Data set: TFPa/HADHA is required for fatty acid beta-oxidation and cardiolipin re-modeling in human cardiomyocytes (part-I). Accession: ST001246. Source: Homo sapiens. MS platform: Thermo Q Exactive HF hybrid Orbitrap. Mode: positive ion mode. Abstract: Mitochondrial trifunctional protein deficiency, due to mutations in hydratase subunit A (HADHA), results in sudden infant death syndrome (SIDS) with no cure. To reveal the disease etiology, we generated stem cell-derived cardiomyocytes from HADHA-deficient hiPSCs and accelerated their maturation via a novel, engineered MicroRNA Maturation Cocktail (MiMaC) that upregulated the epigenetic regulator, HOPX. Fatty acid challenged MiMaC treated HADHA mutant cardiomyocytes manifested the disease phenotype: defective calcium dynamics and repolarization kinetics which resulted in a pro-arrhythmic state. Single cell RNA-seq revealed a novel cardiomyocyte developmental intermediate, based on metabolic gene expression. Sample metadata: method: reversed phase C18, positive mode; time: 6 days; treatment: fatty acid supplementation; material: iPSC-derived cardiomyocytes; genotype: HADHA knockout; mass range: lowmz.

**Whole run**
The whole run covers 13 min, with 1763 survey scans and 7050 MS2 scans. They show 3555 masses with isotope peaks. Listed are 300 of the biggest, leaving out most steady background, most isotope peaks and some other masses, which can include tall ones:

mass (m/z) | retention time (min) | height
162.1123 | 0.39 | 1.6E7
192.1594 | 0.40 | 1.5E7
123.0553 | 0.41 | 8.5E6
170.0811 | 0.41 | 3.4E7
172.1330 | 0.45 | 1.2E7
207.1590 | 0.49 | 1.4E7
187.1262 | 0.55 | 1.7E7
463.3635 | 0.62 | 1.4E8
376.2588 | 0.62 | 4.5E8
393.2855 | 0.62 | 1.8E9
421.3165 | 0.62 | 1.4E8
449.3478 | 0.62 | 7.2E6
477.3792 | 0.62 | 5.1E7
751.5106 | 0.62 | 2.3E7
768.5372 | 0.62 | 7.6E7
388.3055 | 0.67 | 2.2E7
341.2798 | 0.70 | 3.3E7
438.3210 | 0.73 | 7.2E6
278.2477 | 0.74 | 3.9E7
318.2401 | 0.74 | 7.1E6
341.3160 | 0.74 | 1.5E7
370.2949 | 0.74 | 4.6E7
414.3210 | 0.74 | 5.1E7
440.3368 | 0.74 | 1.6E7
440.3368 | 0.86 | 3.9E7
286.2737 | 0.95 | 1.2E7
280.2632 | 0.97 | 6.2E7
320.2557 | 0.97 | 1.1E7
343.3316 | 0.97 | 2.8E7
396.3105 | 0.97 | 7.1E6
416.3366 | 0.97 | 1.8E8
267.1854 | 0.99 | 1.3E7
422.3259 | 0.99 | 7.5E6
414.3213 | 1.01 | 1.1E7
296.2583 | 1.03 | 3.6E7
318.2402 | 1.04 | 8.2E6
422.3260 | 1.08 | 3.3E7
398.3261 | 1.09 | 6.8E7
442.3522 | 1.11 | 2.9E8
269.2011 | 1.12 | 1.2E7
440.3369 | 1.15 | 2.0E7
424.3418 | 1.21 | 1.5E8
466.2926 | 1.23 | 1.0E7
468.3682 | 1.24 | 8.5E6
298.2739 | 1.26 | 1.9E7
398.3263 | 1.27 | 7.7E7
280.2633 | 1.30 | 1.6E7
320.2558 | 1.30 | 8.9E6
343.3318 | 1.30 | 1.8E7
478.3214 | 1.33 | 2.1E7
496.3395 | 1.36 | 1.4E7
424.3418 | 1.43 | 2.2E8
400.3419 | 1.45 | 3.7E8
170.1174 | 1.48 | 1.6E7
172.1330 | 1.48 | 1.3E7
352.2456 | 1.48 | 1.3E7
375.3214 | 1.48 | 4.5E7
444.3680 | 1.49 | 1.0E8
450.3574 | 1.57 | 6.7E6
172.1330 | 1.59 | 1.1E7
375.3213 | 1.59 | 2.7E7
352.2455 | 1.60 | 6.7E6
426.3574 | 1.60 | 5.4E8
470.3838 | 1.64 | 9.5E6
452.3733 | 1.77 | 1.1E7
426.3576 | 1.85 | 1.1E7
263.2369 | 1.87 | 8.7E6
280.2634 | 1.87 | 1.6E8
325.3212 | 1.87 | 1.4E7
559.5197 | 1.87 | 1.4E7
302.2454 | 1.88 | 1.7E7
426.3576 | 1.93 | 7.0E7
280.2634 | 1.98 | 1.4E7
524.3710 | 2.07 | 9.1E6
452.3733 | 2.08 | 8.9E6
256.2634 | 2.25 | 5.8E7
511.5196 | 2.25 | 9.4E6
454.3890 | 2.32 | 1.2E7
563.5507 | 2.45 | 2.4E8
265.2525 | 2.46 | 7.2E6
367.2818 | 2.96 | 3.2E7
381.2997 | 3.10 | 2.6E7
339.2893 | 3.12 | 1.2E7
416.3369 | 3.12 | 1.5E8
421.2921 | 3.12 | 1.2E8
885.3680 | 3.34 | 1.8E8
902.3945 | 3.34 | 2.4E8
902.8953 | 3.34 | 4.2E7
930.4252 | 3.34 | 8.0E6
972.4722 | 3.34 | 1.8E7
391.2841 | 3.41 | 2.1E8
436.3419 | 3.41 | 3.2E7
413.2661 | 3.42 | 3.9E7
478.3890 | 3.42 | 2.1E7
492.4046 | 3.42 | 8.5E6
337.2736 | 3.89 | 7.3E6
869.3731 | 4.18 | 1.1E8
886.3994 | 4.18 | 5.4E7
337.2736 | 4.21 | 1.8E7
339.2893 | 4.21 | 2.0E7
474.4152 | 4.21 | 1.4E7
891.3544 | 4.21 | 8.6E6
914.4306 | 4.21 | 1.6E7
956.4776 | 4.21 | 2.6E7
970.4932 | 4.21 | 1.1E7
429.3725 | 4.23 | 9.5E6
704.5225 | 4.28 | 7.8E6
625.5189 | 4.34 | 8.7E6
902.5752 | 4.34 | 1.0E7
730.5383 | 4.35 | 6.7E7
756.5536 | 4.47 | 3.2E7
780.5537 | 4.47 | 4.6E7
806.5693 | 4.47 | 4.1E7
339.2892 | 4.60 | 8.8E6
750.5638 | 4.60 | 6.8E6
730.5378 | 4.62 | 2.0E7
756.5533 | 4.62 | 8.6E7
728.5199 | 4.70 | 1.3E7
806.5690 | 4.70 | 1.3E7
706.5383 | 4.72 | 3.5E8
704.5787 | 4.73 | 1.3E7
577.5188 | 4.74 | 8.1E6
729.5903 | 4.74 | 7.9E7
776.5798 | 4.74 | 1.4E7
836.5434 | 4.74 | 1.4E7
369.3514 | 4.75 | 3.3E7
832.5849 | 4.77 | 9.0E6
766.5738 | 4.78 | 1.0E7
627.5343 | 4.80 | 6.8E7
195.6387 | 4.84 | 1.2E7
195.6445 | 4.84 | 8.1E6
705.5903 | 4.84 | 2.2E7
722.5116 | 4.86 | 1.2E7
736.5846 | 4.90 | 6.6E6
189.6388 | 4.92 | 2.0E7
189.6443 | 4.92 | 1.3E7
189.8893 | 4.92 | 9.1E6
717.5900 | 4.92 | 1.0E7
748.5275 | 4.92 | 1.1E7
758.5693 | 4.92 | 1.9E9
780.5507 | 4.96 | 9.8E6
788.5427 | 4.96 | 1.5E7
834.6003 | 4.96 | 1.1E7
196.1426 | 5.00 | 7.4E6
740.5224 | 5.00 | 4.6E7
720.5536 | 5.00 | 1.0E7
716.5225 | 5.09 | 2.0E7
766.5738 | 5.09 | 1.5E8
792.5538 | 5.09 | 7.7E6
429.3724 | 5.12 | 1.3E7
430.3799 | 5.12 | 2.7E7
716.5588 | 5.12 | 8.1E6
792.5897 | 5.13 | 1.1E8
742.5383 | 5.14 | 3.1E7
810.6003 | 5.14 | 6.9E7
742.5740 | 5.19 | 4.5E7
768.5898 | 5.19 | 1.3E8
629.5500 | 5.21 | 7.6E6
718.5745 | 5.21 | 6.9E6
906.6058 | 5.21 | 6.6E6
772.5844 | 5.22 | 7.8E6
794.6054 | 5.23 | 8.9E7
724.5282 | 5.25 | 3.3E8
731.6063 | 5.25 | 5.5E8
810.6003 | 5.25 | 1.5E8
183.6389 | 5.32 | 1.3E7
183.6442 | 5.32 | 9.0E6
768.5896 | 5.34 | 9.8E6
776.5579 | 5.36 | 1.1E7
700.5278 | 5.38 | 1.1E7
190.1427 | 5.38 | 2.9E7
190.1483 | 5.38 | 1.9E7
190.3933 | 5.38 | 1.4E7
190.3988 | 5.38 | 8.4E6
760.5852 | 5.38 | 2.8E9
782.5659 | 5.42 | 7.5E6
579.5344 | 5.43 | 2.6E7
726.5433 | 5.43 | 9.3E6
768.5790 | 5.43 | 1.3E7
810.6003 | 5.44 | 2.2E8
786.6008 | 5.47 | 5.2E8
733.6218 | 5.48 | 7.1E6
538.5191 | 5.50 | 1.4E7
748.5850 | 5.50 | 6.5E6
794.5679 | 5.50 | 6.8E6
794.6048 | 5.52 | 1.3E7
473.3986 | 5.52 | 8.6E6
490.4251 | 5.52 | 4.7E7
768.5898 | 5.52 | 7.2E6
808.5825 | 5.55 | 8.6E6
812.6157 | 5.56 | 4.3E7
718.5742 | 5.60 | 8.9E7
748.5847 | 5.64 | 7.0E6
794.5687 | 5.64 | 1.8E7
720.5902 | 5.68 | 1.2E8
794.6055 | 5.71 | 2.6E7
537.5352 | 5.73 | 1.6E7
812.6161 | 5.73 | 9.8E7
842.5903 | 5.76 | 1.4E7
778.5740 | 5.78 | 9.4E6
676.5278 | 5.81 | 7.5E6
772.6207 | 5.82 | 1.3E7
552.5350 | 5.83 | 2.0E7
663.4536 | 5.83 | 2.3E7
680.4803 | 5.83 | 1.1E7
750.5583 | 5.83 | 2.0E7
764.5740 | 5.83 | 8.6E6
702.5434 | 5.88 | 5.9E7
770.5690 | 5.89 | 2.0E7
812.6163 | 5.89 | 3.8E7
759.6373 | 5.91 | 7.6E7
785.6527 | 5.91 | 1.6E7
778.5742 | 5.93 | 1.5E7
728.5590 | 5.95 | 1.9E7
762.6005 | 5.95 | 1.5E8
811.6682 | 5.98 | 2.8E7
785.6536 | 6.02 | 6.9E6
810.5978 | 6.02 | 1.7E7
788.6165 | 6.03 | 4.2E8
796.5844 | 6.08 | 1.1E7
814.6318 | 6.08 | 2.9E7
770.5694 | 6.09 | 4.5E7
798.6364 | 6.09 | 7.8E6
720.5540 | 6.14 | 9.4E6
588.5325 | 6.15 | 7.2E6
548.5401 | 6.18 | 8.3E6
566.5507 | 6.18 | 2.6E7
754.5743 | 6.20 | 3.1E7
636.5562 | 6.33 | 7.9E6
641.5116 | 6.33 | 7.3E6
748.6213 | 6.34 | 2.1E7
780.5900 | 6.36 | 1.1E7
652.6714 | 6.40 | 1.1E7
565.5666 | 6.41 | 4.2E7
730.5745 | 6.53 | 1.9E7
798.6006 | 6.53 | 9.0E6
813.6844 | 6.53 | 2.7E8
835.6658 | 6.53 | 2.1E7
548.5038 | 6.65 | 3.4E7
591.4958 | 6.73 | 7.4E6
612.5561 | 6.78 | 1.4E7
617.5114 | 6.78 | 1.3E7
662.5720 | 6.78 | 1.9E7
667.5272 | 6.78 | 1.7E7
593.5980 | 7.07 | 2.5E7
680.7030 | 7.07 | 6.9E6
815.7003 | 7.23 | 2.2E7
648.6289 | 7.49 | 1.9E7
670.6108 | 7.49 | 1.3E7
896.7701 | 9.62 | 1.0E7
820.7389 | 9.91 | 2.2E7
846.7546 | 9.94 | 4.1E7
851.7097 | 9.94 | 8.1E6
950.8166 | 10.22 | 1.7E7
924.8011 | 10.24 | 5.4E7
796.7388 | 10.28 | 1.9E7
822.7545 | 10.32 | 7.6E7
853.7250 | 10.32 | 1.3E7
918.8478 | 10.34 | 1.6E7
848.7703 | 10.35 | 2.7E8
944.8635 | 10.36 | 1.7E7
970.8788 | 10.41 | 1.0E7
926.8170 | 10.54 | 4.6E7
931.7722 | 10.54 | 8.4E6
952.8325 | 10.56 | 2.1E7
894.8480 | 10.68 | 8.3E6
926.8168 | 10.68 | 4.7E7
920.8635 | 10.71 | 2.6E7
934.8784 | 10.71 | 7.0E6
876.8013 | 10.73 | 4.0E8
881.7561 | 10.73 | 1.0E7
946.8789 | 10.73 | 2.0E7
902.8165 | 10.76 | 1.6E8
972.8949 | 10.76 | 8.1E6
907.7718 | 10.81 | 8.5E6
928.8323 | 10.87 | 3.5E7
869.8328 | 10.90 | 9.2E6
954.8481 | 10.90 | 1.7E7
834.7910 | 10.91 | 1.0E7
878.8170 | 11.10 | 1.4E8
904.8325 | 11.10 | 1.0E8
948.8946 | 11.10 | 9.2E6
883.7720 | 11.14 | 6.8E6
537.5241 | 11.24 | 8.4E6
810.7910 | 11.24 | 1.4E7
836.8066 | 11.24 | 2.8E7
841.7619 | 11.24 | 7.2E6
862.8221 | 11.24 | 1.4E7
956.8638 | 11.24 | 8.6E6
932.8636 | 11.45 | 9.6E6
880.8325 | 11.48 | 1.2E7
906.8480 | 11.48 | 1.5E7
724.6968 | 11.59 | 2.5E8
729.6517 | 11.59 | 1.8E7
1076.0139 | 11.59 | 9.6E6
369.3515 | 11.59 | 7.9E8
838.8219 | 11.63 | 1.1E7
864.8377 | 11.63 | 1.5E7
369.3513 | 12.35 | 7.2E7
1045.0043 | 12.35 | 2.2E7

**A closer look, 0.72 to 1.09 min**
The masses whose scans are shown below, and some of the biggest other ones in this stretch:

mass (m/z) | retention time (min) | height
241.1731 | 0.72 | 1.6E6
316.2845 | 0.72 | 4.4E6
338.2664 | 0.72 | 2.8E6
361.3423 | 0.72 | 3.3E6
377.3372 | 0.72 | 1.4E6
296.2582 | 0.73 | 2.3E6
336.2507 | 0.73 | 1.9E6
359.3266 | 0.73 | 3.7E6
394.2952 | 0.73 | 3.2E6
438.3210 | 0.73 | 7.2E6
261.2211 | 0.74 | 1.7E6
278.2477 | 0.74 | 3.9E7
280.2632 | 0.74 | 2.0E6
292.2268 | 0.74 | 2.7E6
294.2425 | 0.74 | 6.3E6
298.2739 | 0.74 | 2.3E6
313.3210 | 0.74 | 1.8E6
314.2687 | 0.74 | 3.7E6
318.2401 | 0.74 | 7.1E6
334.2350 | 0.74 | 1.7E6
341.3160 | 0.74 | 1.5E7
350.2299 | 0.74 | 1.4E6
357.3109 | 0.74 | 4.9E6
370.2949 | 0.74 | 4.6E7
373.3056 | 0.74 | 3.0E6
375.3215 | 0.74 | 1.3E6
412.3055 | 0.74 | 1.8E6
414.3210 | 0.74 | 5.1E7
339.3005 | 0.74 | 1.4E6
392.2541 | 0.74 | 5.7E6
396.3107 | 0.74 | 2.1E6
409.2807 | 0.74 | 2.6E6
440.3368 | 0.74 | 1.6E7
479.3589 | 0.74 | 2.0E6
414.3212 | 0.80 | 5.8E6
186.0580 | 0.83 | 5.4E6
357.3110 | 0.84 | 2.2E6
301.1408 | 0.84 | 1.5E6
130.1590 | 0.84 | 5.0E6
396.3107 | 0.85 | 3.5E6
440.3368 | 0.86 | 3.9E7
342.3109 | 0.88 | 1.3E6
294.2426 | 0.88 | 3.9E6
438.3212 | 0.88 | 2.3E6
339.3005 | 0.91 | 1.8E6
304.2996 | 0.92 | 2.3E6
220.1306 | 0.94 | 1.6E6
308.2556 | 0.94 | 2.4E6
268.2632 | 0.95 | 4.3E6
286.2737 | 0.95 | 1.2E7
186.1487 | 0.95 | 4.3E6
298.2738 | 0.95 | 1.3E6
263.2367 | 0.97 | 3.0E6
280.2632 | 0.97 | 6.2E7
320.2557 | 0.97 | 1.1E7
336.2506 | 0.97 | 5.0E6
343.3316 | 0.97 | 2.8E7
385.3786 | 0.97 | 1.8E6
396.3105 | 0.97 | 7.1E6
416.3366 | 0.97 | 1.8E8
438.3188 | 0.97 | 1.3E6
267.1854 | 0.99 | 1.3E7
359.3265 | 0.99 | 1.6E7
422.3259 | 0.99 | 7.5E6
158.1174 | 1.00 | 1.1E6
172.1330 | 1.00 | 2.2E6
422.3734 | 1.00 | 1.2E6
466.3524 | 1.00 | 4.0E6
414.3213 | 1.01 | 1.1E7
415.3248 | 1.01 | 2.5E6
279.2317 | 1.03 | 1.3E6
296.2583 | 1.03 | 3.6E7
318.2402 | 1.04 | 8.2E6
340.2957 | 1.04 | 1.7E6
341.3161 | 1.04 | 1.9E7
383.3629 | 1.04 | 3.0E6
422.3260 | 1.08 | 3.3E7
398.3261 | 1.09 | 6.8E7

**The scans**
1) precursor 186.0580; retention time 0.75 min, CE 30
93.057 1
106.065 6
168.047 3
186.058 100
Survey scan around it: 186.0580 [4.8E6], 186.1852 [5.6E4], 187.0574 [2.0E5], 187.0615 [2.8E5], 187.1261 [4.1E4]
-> Ion formula probably C8H12NO2S+. The call may need more than this one scan.
Fragment ions: m/z 93.057 C6H7N+• | m/z 106.065 C7H8N+ loss of CH4O2S | m/z 168.047 C8H10NOS+ loss of H2O | m/z 186.058 C8H12NO2S+ precursor

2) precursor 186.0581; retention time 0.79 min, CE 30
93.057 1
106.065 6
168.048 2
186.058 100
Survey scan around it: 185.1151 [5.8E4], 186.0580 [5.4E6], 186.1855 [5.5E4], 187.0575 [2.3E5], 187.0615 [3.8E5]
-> Ion formula probably C8H12NO2S+. The call may need more than this one scan.
Fragment ions: m/z 93.057 C6H7N+• | m/z 106.065 C7H8N+ loss of CH4O2S | m/z 168.048 C8H10NOS+ loss of H2O | m/z 186.058 C8H12NO2S+ precursor

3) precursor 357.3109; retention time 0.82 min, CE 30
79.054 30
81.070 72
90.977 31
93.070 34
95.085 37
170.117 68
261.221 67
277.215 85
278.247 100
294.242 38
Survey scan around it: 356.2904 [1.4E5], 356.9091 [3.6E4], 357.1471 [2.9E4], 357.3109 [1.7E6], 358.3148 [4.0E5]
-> Ion formula probably C20H41N2O3+. Another ion of the same compound would help confirm this.
Fragment ions: m/z 79.054 C6H7+ | m/z 81.070 C6H9+ | m/z 93.070 C7H9+ | m/z 95.085 C7H11+ | m/z 170.117 C9H16NO2+ | m/z 261.221 C18H29O+ | m/z 278.247 C18H32NO+

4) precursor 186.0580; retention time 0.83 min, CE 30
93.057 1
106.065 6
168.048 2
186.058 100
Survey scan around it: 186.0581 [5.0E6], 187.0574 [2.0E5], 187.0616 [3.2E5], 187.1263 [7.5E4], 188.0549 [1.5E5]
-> Ion formula probably C8H12NO2S+. The call may need more than this one scan.
Fragment ions: m/z 93.057 C6H7N+• | m/z 106.065 C7H8N+ loss of CH4O2S | m/z 168.048 C8H10NOS+ loss of H2O | m/z 186.058 C8H12NO2S+ precursor

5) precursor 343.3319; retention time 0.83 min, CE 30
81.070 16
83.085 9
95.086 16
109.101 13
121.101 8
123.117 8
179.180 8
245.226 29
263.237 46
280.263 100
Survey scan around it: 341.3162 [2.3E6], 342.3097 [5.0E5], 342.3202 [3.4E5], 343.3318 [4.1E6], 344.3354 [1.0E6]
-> Ion formula probably C20H43N2O2+. A better scan would help confirm this.
Fragment ions: m/z 81.070 C6H9+ | m/z 83.085 C6H11+ | m/z 95.086 C7H11+ | m/z 109.101 C8H13+ | m/z 121.101 C9H13+ | m/z 123.117 C9H15+ | m/z 179.180 C13H23+ | m/z 280.263 C18H34NO+

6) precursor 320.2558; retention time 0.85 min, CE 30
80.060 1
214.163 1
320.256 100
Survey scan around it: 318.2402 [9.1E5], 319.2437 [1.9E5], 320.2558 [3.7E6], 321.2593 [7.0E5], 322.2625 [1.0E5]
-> Composition C18H35NNaO2+; not identified further. Another ion of the same compound would help confirm this.

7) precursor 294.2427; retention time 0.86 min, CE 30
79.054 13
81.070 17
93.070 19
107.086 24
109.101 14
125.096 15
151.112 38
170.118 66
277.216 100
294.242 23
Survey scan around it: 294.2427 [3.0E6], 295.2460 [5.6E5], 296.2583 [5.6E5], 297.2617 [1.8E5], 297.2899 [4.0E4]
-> Composition C18H32NO2+; not identified further.
Fragment ions: m/z 79.054 C6H7+ | m/z 81.070 C6H9+ | m/z 93.070 C7H9+ | m/z 107.086 C8H11+ | m/z 109.101 C8H13+ | m/z 125.096 C8H13O+ | m/z 151.112 C10H15O+ | m/z 170.118 C9H16NO2+ | m/z 277.216 C18H29O2+ loss of NH3 | m/z 294.242 C18H32NO2+ precursor

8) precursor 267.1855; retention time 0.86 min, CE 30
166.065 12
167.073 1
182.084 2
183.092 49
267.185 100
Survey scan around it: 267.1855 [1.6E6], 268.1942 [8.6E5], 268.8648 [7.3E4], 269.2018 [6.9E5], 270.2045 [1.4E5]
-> Composition C18H23N2+; not identified further.
Fragment ions: m/z 166.065 C12H8N+ | m/z 183.092 C12H11N2+ loss of C6H12 | m/z 267.185 C18H23N2+ precursor
Ranked candidates for C18H22N2 [M+H]+: CC(C)CC(C)N=C1C=CC(=Nc2ccccc2)C=C1 (30%) | CCC(C)C(C)N=C1C=CC(=Nc2ccccc2)C=C1 (4%) | not listed (66%)

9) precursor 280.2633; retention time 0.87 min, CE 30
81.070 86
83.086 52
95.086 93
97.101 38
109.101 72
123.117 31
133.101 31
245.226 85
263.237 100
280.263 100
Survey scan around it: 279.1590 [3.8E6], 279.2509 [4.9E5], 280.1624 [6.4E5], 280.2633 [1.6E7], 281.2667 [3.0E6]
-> Composition C18H34NO+; not identified further.
Fragment ions: m/z 81.070 C6H9+ | m/z 83.086 C6H11+ | m/z 95.086 C7H11+ | m/z 97.101 C7H13+ | m/z 109.101 C8H13+ | m/z 123.117 C9H15+ | m/z 133.101 C10H13+ | m/z 245.226 C18H29+ loss of H2O + NH3 | m/z 263.237 C18H31O+ loss of NH3 | m/z 280.263 C18H34NO+ precursor

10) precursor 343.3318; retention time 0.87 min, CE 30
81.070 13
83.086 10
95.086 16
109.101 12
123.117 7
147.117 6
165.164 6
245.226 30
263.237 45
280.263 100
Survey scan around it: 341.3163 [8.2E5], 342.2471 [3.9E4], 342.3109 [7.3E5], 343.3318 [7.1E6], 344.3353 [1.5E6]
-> Ion formula probably C20H43N2O2+. A better scan would help confirm this.
Fragment ions: m/z 81.070 C6H9+ | m/z 83.086 C6H11+ | m/z 95.086 C7H11+ | m/z 109.101 C8H13+ | m/z 123.117 C9H15+ | m/z 147.117 C11H15+ | m/z 165.164 C12H21+ | m/z 280.263 C18H34NO+

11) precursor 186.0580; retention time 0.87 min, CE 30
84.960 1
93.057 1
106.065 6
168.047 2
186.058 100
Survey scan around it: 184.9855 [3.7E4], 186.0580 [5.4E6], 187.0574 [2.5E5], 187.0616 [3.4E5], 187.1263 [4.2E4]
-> Ion formula probably C8H12NO2S+. The call may need more than this one scan.
Fragment ions: m/z 93.057 C6H7N+• | m/z 106.065 C7H8N+ loss of CH4O2S | m/z 168.047 C8H10NOS+ loss of H2O | m/z 186.058 C8H12NO2S+ precursor

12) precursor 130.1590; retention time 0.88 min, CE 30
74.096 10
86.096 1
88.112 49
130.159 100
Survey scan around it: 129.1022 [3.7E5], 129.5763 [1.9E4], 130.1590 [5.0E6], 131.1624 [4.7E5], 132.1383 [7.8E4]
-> Composition C8H20N+; not identified further.
Fragment ions: m/z 74.096 C4H12N+ loss of C4H8 | m/z 88.112 C5H14N+ loss of C3H6 | m/z 130.159 C8H20N+ precursor

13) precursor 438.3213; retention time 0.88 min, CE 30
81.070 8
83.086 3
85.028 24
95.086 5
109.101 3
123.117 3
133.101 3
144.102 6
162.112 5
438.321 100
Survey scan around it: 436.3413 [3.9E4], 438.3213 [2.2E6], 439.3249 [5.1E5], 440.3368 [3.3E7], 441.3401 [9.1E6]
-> Fragments are those of a acylcarnitine. Mass fits CAR 18:3;O, C25H43NO5, as [M+H]+.
Fragment ions: m/z 81.070 C6H9+ | m/z 83.086 C6H11+ | m/z 85.028 C4H5O2+ | m/z 95.086 C7H11+ | m/z 109.101 C8H13+ | m/z 123.117 C9H15+ | m/z 133.101 C10H13+ | m/z 144.102 C7H14NO2+ | m/z 162.112 C7H16NO3+ | m/z 438.321 C25H44NO5+ precursor

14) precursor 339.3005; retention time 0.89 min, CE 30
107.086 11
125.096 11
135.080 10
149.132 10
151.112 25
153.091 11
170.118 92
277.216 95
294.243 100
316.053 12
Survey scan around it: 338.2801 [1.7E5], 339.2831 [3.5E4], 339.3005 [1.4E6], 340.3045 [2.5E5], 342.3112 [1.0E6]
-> Ion formula probably C20H39N2O2+. A better scan would help confirm this.
Fragment ions: m/z 107.086 C8H11+ | m/z 125.096 C8H13O+ | m/z 135.080 C9H11O+ | m/z 149.132 C11H17+ | m/z 151.112 C10H15O+ | m/z 153.091 C9H13O2+ | m/z 170.118 C9H16NO2+ | m/z 294.243 C18H32NO2+ loss of C2H7N

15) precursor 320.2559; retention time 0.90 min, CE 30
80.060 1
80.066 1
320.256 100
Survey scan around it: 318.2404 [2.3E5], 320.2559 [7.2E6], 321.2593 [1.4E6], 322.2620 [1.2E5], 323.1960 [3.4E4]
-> Composition C18H35NNaO2+; not identified further. Class: Fatty Acyls. Another ion of the same compound would help confirm this.

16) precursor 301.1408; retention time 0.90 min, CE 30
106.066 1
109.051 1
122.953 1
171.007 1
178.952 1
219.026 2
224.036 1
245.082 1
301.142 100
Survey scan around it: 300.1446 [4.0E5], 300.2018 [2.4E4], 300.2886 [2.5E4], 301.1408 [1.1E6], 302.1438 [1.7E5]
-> Ion formula probably C16H22NaO4+. A better scan would help confirm this.

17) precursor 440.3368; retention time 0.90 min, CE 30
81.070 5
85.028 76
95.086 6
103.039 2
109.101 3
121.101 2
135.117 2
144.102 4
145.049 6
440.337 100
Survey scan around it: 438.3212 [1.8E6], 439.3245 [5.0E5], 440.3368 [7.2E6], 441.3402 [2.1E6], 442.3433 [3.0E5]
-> acylcarnitine; CAR 18:2;O; C25H45NO5; [M+H]+. Only the carbons, unsaturation and extra oxygens of the chain are known.
Fragment ions: m/z 81.070 C6H9+ | m/z 85.028 C4H5O2+ | m/z 95.086 C7H11+ | m/z 144.102 C7H14NO2+ | m/z 145.049 C6H9O4+ | m/z 440.337 C25H46NO5+ precursor

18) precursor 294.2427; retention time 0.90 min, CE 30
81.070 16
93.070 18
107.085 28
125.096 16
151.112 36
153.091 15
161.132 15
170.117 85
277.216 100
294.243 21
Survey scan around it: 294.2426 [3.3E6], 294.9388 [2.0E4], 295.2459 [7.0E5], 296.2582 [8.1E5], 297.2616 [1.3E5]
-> Composition C18H32NO2+; not identified further.
Fragment ions: m/z 81.070 C6H9+ | m/z 93.070 C7H9+ | m/z 107.085 C8H11+ | m/z 125.096 C8H13O+ | m/z 151.112 C10H15O+ | m/z 153.091 C9H13O2+ | m/z 161.132 C12H17+ | m/z 170.117 C9H16NO2+ | m/z 277.216 C18H29O2+ loss of NH3 | m/z 294.243 C18H32NO2+ precursor

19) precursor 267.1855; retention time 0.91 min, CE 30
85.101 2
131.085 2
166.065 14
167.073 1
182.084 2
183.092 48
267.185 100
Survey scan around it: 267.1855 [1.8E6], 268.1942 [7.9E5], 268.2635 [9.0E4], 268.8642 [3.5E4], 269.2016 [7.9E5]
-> Composition C18H23N2+; not identified further.
Fragment ions: m/z 131.085 C10H11+ | m/z 166.065 C12H8N+ | m/z 183.092 C12H11N2+ loss of C6H12 | m/z 267.185 C18H23N2+ precursor
Ranked candidates for C18H22N2 [M+H]+: CC(C)CC(C)N=C1C=CC(=Nc2ccccc2)C=C1 (30%) | CCC(C)C(C)N=C1C=CC(=Nc2ccccc2)C=C1 (4%) | not listed (66%)

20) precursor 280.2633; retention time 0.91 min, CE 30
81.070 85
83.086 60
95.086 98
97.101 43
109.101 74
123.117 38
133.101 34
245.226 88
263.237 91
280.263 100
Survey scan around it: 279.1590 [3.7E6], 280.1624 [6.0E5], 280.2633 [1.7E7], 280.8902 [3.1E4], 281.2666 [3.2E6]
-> Composition C18H34NO+; not identified further.
Fragment ions: m/z 81.070 C6H9+ | m/z 83.086 C6H11+ | m/z 95.086 C7H11+ | m/z 97.101 C7H13+ | m/z 109.101 C8H13+ | m/z 123.117 C9H15+ | m/z 133.101 C10H13+ | m/z 245.226 C18H29+ loss of H2O + NH3 | m/z 263.237 C18H31O+ loss of NH3 | m/z 280.263 C18H34NO+ precursor

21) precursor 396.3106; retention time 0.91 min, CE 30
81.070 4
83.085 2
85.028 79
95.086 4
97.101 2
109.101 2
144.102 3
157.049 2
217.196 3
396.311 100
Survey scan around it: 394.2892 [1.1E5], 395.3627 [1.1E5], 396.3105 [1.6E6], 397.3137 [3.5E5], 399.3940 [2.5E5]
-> Lipid: CAR 16:2 (C23H41NO4, [M+H]+). The chain is known only by its carbons and double bonds.
Fragment ions: m/z 81.070 C6H9+ | m/z 85.028 C4H5O2+ | m/z 95.086 C7H11+ | m/z 144.102 C7H14NO2+ | m/z 396.311 C23H42NO4+ precursor

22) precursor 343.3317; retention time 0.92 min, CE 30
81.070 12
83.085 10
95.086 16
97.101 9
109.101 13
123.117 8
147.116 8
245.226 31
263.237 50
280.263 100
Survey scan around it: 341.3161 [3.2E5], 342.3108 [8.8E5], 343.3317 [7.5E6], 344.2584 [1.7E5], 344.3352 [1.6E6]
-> Ion formula probably C20H43N2O2+. A better scan would help confirm this.
Fragment ions: m/z 81.070 C6H9+ | m/z 83.085 C6H11+ | m/z 95.086 C7H11+ | m/z 97.101 C7H13+ | m/z 109.101 C8H13+ | m/z 123.117 C9H15+ | m/z 147.116 C11H15+ | m/z 280.263 C18H34NO+

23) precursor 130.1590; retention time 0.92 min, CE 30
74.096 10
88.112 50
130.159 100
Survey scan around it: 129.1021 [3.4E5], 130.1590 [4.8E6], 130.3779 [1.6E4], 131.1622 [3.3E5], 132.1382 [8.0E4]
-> Composition C8H20N+; not identified further.
Fragment ions: m/z 74.096 C4H12N+ loss of C4H8 | m/z 88.112 C5H14N+ loss of C3H6 | m/z 130.159 C8H20N+ precursor

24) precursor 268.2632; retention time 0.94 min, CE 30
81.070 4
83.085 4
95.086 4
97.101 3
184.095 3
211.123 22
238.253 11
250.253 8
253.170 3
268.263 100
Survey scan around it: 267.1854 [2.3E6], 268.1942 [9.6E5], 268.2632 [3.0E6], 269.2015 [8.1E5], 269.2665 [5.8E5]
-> Composition C17H34NO+; not identified further.
Fragment ions: m/z 81.070 C6H9+ | m/z 83.085 C6H11+ | m/z 95.086 C7H11+ | m/z 97.101 C7H13+ | m/z 238.253 C16H32N+ loss of CH2O | m/z 250.253 C17H32N+ loss of H2O | m/z 268.263 C17H34NO+ precursor

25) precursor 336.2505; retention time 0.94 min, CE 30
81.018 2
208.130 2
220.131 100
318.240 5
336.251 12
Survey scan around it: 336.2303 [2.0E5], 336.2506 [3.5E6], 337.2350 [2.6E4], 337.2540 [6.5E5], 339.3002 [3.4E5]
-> Composition C18H35NNaO3+; not identified further. Another ion of the same compound would help confirm this.
Fragment ions: m/z 220.131 C11H19NNaO2+ | m/z 318.240 C18H33NNaO2+ loss of H2O | m/z 336.251 C18H35NNaO3+ precursor

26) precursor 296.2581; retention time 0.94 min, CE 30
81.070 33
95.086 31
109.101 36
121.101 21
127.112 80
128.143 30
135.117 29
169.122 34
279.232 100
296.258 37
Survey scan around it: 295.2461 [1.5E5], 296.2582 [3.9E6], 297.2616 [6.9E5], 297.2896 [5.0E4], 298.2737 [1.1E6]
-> Composition C18H34NO2+; not identified further.
Fragment ions: m/z 81.070 C6H9+ | m/z 95.086 C7H11+ | m/z 109.101 C8H13+ | m/z 121.101 C9H13+ | m/z 127.112 C8H15O+ | m/z 128.143 C8H18N+ | m/z 135.117 C10H15+ | m/z 169.122 C10H17O2+ | m/z 279.232 C18H31O2+ loss of NH3 | m/z 296.258 C18H34NO2+ precursor

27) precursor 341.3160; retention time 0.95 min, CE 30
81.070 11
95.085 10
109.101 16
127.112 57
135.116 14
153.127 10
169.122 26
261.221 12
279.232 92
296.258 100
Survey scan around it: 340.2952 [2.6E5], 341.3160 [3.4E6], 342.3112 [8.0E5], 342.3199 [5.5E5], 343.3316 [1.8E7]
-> Ion formula probably C20H41N2O2+.
Fragment ions: m/z 81.070 C6H9+ | m/z 95.085 C7H11+ | m/z 109.101 C8H13+ | m/z 127.112 C8H15O+ | m/z 135.116 C10H15+ | m/z 153.127 C10H17O+ | m/z 169.122 C10H17O2+ | m/z 296.258 C18H34NO2+ loss of C2H7N

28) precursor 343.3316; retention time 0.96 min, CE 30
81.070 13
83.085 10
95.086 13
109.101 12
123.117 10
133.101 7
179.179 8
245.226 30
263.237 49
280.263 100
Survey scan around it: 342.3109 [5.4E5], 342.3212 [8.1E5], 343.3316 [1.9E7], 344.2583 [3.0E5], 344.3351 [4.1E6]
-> Ion formula probably C20H43N2O2+. A better scan would help confirm this.
Fragment ions: m/z 81.070 C6H9+ | m/z 83.085 C6H11+ | m/z 95.086 C7H11+ | m/z 109.101 C8H13+ | m/z 123.117 C9H15+ | m/z 133.101 C10H13+ | m/z 179.179 C13H23+ | m/z 280.263 C18H34NO+

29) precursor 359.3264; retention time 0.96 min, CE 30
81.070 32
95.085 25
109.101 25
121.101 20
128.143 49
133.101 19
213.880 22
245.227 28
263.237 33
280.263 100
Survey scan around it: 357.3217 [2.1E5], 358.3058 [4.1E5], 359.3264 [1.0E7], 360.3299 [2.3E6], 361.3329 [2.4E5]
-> Ion formula probably C20H43N2O3+. The call may need more than this one scan.
Fragment ions: m/z 81.070 C6H9+ | m/z 95.085 C7H11+ | m/z 109.101 C8H13+ | m/z 121.101 C9H13+ | m/z 128.143 C8H18N+ | m/z 133.101 C10H13+ | m/z 245.227 C18H29+ | m/z 263.237 C18H31O+ | m/z 280.263 C18H34NO+

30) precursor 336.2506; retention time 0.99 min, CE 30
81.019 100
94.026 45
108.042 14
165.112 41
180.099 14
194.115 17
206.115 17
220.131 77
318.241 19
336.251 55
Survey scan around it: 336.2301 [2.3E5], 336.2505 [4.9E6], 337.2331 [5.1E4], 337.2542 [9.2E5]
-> C18H35NNaO3+; most likely C18H35NO3 as [M+Na]+. No structure assigned.
Fragment ions: m/z 94.026 C3H5NNaO+ | m/z 108.042 C4H7NNaO+ | m/z 180.099 C8H15NNaO2+ | m/z 194.115 C9H17NNaO2+ | m/z 206.115 C10H17NNaO2+ | m/z 220.131 C11H19NNaO2+ | m/z 318.241 C18H33NNaO2+ loss of H2O | m/z 336.251 C18H35NNaO3+ precursor

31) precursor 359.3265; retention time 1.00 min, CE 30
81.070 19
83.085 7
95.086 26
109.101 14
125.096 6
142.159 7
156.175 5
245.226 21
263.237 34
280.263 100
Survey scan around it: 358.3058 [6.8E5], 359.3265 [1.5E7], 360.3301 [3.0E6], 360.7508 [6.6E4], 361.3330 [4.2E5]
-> Ion formula probably C20H43N2O3+. The call may need more than this one scan.
Fragment ions: m/z 81.070 C6H9+ | m/z 83.085 C6H11+ | m/z 95.086 C7H11+ | m/z 109.101 C8H13+ | m/z 125.096 C8H13O+ | m/z 142.159 C9H20N+ | m/z 156.175 C10H22N+ | m/z 245.226 C18H29+ | m/z 263.237 C18H31O+ | m/z 280.263 C18H34NO+

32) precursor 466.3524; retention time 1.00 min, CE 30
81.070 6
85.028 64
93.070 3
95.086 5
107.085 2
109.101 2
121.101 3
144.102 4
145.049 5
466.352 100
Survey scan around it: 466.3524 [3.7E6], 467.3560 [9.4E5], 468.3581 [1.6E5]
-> Lipid: CAR 20:3;O (C27H47NO5, [M+H]+).
Fragment ions: m/z 81.070 C6H9+ | m/z 85.028 C4H5O2+ | m/z 93.070 C7H9+ | m/z 95.086 C7H11+ | m/z 121.101 C9H13+ | m/z 144.102 C7H14NO2+ | m/z 145.049 C6H9O4+ | m/z 466.352 C27H48NO5+ precursor

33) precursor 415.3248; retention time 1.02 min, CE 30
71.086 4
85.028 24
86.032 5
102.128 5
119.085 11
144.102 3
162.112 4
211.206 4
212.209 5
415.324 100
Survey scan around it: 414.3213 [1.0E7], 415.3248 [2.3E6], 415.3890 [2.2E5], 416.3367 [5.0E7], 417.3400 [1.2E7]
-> A weak lead: CAR 16:1;O, C23H43NO5, [M+H]+. The selected precursor is its M+1 isotope peak.

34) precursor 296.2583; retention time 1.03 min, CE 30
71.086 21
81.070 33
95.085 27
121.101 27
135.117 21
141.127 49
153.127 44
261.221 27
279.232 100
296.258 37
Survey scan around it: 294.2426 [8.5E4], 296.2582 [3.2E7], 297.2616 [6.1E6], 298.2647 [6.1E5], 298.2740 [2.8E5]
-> Comes out with scan 27, which has this ion among its fragments, so it may be a piece formed before the scan. Going by this scan only: Composition C18H34NO2+; not identified further.
Fragment ions: m/z 71.086 C5H11+ | m/z 81.070 C6H9+ | m/z 95.085 C7H11+ | m/z 121.101 C9H13+ | m/z 135.117 C10H15+ | m/z 141.127 C9H17O+ | m/z 153.127 C10H17O+ | m/z 261.221 C18H29O+ loss of H2O + NH3 | m/z 279.232 C18H31O2+ loss of NH3 | m/z 296.258 C18H34NO2+ precursor

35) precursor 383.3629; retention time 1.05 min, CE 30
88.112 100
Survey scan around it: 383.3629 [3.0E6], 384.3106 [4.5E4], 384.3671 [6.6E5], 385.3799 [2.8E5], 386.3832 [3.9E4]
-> Composition C23H47N2O2+; not identified further.
Fragment ions: m/z 88.112 C5H14N+

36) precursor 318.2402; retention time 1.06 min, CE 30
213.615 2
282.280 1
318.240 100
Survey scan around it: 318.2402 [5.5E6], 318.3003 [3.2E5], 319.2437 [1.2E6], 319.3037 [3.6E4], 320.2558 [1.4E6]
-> Appears at about the same time as scan 26, and the two masses fit one molecule, C18H33NO2, as [M+H]+ there and [M+Na]+ here. So this ion is probably C18H33NNaO2+.

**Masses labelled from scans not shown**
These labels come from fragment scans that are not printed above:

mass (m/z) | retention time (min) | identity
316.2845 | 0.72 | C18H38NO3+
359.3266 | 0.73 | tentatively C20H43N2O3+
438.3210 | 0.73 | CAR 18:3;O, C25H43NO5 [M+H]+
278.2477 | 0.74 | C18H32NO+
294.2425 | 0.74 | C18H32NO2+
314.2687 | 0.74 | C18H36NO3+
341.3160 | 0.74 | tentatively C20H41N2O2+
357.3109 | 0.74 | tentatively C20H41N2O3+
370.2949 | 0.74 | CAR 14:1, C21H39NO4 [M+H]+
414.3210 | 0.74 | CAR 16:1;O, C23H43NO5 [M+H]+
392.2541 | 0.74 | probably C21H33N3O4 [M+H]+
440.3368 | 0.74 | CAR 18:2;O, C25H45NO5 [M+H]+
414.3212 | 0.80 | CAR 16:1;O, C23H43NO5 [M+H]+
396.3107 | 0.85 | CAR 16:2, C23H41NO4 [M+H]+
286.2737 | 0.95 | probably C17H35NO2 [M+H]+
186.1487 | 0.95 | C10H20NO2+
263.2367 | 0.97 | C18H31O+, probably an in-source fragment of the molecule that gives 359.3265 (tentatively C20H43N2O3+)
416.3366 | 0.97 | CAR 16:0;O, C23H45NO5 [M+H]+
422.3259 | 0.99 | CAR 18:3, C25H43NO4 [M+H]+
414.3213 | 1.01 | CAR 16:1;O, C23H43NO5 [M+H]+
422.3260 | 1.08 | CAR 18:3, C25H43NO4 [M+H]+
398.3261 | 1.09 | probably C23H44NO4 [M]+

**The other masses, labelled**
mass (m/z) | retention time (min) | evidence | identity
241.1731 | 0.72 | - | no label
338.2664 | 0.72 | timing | probably [M+Na]+ of the molecule that gives 316.2845 (C18H37NO3)
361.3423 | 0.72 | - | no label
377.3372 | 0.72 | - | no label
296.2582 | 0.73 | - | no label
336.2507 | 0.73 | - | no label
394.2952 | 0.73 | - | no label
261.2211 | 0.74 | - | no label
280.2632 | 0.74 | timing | probably [M+H-2H2O]+ of the molecule that gives 316.2845 (C18H37NO3)
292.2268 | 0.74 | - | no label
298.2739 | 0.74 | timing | probably [M+H-H2O]+ of the molecule that gives 316.2845 (C18H37NO3)
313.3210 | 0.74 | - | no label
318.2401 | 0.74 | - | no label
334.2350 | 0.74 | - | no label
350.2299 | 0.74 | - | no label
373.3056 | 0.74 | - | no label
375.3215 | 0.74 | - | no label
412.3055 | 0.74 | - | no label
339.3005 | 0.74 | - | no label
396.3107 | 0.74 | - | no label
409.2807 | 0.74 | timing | probably [M+NH4]+ of the molecule that gives 392.2541 (C21H33N3O4)
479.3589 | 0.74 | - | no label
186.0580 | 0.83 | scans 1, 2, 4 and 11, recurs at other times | tentatively C8H12NO2S+ (perhaps background, or a peak's tail)
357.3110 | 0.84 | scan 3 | tentatively C20H41N2O3+
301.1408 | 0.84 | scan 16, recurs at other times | tentatively C16H22NaO4+ (perhaps background, or a peak's tail)
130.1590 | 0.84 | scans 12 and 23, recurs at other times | C8H20N+ (perhaps background, or a peak's tail)
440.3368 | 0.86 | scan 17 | CAR 18:2;O, C25H45NO5 [M+H]+
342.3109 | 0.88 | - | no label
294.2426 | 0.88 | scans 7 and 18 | C18H32NO2+
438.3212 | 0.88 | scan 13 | CAR 18:3;O, C25H43NO5 [M+H]+
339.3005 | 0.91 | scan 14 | tentatively C20H39N2O2+
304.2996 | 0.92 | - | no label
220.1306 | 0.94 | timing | probably an in-source fragment of the molecule that gives 336.2506 (C18H35NO3)
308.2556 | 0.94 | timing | probably [M+Na]+ of the molecule that gives 286.2737 (C17H35NO2)
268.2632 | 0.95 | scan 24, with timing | probably [M+H-H2O]+ of the molecule that gives 286.2737 (C17H35NO2)
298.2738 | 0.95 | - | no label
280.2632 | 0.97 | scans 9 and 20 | C18H34NO+
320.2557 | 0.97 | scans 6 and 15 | probably C18H35NNaO2+
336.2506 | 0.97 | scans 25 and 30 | probably C18H35NO3 [M+Na]+
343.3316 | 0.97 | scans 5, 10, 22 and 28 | tentatively C20H43N2O2+
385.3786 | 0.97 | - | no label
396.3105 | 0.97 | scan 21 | CAR 16:2, C23H41NO4 [M+H]+
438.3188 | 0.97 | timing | probably [M+Na]+ of the molecule that gives 416.3366 (CAR 16:0;O)
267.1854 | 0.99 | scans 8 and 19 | C18H23N2+
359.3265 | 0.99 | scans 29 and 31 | tentatively C20H43N2O3+
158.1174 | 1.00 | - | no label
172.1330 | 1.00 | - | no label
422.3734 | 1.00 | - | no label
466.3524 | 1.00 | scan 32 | CAR 20:3;O, C27H47NO5 [M+H]+
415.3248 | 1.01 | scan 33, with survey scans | probably an isotope peak of 414.3213
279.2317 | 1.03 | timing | probably [M+H-NH3]+ of the molecule that gives 296.2583 (C18H33NO2)
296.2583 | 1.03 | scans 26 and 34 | C18H34NO2+, which with 318.2402 and 279.2317 fits [M+H]+ of C18H33NO2
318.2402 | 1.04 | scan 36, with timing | probably [M+Na]+ of the molecule that gives 296.2583 (C18H33NO2)
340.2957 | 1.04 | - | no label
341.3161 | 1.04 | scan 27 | tentatively C20H41N2O2+
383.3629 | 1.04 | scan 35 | C23H47N2O2+

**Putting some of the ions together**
- At 0.72 min, 4 masses probably come from one molecule, C18H37NO3: 316.2845 [M+H]+, 338.2664 [M+Na]+, 298.2739 [M+H-H2O]+ and 280.2632 [M+H-2H2O]+.
- At 0.74 min, 2 masses probably come from one molecule, C21H33N3O4: 392.2541 [M+H]+ and 409.2807 [M+NH4]+.
- At 0.95 min, 3 masses probably come from one molecule, C17H35NO2: 286.2737 [M+H]+, 308.2556 [M+Na]+ and 268.2632 [M+H-H2O]+.
- At 0.97 min, 2 masses probably come from one molecule, C18H35NO3: 336.2506 [M+Na]+ and 220.1306 fragment.
- At 0.97 min, 2 masses probably come from one molecule, CAR 16:0;O (C23H45NO5): 416.3366 [M+H]+ and 438.3188 [M+Na]+.
- At 1.03 min, 3 masses probably come from one molecule, C18H33NO2: 296.2583 [M+H]+, 318.2402 [M+Na]+ and 279.2317 [M+H-NH3]+.